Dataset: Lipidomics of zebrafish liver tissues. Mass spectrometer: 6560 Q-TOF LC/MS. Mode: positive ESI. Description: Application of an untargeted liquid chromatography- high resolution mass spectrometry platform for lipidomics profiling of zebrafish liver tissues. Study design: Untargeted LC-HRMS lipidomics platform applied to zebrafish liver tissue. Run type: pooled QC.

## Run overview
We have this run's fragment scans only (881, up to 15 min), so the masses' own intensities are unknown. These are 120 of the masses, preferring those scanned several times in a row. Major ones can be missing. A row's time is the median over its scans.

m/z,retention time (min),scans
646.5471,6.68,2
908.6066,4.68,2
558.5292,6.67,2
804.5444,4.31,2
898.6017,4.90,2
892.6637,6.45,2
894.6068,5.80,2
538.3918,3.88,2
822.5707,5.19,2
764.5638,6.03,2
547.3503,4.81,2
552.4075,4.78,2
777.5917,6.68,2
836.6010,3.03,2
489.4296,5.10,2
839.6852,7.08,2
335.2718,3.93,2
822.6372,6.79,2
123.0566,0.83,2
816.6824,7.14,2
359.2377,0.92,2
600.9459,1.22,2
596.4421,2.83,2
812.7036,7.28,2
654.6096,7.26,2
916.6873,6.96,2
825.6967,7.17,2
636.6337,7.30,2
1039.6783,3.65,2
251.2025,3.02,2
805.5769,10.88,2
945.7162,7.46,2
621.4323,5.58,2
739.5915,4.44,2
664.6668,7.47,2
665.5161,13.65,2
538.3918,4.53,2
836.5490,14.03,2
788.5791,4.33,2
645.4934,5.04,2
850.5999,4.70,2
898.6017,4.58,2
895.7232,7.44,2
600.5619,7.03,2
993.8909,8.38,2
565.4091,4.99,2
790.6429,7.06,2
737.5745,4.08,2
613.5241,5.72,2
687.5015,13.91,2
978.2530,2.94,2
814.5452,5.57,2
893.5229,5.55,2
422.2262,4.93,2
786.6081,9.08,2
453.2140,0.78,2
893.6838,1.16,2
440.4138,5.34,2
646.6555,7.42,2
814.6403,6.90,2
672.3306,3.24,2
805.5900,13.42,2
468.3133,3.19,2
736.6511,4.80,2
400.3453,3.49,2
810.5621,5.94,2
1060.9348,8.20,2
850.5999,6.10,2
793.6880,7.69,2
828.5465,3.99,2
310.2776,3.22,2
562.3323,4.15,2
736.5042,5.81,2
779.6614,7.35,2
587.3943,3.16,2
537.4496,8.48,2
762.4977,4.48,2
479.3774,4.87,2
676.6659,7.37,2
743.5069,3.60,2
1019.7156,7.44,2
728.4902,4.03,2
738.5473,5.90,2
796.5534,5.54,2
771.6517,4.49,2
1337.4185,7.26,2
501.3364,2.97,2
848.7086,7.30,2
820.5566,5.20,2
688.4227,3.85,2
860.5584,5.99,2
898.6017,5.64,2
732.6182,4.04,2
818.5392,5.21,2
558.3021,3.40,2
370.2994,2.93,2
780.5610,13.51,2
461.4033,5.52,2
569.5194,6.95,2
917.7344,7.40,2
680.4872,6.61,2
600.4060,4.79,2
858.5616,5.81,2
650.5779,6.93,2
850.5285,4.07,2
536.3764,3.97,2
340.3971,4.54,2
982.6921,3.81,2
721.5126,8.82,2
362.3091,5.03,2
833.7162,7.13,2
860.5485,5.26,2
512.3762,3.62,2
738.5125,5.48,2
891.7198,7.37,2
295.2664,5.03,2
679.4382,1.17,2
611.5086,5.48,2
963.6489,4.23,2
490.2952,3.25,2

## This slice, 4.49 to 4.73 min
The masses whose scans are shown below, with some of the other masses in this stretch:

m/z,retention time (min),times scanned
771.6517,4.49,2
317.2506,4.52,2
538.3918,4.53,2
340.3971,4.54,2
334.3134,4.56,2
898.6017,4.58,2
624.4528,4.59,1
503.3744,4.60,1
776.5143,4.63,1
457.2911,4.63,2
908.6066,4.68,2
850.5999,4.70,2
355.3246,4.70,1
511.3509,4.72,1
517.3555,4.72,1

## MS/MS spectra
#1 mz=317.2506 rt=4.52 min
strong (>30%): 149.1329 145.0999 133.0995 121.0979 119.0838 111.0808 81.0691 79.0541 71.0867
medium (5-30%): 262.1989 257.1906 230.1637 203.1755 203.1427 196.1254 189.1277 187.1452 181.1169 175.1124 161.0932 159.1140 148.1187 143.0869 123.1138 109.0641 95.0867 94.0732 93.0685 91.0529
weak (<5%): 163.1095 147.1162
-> Tentative composition C21H33O2+. This scan alone may not settle the call.

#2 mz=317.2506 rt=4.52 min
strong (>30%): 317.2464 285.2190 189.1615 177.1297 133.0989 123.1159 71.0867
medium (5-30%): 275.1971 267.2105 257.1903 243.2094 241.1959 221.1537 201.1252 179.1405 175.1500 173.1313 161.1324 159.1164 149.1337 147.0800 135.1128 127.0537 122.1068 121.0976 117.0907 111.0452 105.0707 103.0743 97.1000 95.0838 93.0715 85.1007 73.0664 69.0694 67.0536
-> Tentative composition C21H33O2+.

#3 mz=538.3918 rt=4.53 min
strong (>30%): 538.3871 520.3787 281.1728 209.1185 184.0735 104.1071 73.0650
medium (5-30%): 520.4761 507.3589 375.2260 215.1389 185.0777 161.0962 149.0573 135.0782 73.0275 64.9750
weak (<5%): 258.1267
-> Level 3: LPC 19:0 | C27H56NO7P | [M+H]+. The spectrum gives chain length, not branching or attachment site.
Fragment ions:
538.3871 precursor
520.3787 C27H55NO6P+ (H2O lost)
281.1728 C16H25O4+
184.0735 C5H15NO4P+
161.0962 C11H13O+
104.1071 C5H14NO+
73.0650 C4H9O+
73.0275 C3H5O2+

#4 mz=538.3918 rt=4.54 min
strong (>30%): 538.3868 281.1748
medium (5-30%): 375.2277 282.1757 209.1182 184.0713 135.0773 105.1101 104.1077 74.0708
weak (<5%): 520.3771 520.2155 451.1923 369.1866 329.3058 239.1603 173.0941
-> A weak lead: LPC 19:0, C27H56NO7P, [M+H]+. This scan alone may not settle the call.
Fragment ions:
538.3868 precursor
520.3771 C27H55NO6P+ (H2O lost)
281.1748 C16H25O4+
209.1182 C12H17O3+
104.1077 C5H14NO+

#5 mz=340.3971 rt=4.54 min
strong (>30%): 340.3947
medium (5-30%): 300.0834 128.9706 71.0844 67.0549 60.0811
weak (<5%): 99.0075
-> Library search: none. Formula: undetermined. Low-mass fragments fit 99.0075 C4H3O3+, 71.0844 C5H11+, 67.0549 C5H7+, 60.0811 C3H10N+.

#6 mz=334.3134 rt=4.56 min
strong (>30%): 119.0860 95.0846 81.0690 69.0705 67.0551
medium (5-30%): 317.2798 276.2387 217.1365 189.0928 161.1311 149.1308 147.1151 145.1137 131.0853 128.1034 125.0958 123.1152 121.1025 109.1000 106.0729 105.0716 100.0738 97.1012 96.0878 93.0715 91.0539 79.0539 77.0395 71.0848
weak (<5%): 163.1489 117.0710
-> The ion is C22H40NO+.
Fragment ions:
131.0853 C10H11+
125.0958 C8H13O+
119.0860 C9H11+
109.1000 C8H13+
97.1012 C7H13+
95.0846 C7H11+
91.0539 C7H7+
81.0690 C6H9+
79.0539 C6H7+
77.0395 C6H5+
71.0848 C5H11+
69.0705 C5H9+
67.0551 C5H7+

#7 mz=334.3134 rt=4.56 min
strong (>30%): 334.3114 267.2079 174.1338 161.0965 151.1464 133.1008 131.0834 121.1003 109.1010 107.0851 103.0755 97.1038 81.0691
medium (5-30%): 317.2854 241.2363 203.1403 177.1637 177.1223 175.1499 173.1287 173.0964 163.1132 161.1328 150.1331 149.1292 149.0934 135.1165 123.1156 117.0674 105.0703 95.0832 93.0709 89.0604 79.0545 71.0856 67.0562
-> The ion is C22H40NO+.

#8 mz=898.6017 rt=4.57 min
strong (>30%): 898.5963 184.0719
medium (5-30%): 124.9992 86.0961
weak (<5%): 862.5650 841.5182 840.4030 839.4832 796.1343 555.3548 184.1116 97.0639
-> Likely the lipid PC 44:10;O (C52H84NO9P, [M+H]+).
Fragment ions:
898.5963 precursor
184.0719 C5H15NO4P+
124.9992 C2H6O4P+
86.0961 C5H12N+

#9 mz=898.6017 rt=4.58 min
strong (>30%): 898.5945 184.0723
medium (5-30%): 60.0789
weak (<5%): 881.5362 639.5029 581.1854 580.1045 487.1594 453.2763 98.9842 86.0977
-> Likely the lipid PC 44:10;O (C52H84NO9P, [M+H]+).
Fragment ions:
898.5945 precursor
184.0723 C5H15NO4P+
98.9842 H4O4P+

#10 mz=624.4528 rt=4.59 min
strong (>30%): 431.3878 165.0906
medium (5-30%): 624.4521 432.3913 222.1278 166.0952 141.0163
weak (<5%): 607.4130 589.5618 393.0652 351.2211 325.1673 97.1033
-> C35H62NO8+; most likely C35H58O8 as [M+NH4]+. No structure assigned.
Ranked candidates for C35H58O8 [M+NH4]+:
0.21 Cc1c(C)c2c(c(C)c1OC1OC(C(=O)O)C(O)C(O)C1O)CCC(C)(CCCC(C)CCCC(C)CCCC(C)C)O2 (in silico)
0.79 none of these
Fragment ions:
624.4521 precursor
431.3878 C29H51O2+
222.1278 C16H16N+
165.0906 C10H13O2+

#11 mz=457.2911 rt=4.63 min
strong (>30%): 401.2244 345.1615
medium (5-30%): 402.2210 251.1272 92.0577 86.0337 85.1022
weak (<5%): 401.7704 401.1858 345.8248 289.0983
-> Tentative composition C28H42O3P+. This scan alone may not settle the call.
Ranked candidates for C28H41O3P [M+H]+:
0.17 CC(C)(C)c1cc(C(C)(C)C)c2op(O)oc3c(C(C)(C)C)cc(C(C)(C)C)cc3c2c1
0.83 none of these
Fragment ions:
401.2244 C24H34O3P+ (C4H8 lost)
345.1615 C20H26O3P+
289.0983 C16H18O3P+

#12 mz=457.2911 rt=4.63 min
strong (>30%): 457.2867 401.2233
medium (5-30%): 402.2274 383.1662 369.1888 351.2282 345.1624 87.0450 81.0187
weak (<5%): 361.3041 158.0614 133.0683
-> Tentative composition C28H42O3P+. This scan alone may not settle the call.
Ranked candidates for C28H41O3P [M+H]+:
0.17 CC(C)(C)c1cc(C(C)(C)C)c2op(O)oc3c(C(C)(C)C)cc(C(C)(C)C)cc3c2c1
0.83 none of these
Fragment ions:
457.2867 precursor
401.2233 C24H34O3P+ (C4H8 lost)
345.1624 C20H26O3P+

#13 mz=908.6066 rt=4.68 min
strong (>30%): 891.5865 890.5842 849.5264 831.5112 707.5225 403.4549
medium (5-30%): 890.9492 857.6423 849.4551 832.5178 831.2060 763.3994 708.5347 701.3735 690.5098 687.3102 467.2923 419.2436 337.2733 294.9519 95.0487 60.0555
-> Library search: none. Formula: undetermined. Neutral losses: H2O to 890.5842, C3H9N to 849.5264.

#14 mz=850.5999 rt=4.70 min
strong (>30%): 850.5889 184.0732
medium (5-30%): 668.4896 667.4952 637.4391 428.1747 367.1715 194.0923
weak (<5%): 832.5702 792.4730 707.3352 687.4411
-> C48H85NO9P+; most likely C48H84NO9P as [M+H]+. No structure assigned.
Fragment ions:
850.5889 precursor
637.4391 C33H66O9P+
184.0732 C5H15NO4P+

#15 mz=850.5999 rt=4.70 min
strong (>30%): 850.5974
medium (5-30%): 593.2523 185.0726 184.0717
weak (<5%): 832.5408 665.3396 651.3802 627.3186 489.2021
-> Tentative composition C48H85NO9P+.
Fragment ions:
850.5974 precursor

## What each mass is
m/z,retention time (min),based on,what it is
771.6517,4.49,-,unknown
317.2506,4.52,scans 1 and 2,tentatively C21H33O2+
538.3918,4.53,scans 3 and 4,"LPC 19:0, C27H56NO7P [M+H]+"
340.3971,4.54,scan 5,unknown
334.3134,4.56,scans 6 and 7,C22H40NO+
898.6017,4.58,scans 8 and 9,"likely PC 44:10;O, C52H84NO9P [M+H]+"
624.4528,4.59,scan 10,probably C35H58O8 [M+NH4]+
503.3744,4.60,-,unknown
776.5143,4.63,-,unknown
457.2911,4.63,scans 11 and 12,tentatively C28H42O3P+
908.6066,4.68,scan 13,unknown
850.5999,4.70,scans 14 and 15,probably C48H84NO9P [M+H]+
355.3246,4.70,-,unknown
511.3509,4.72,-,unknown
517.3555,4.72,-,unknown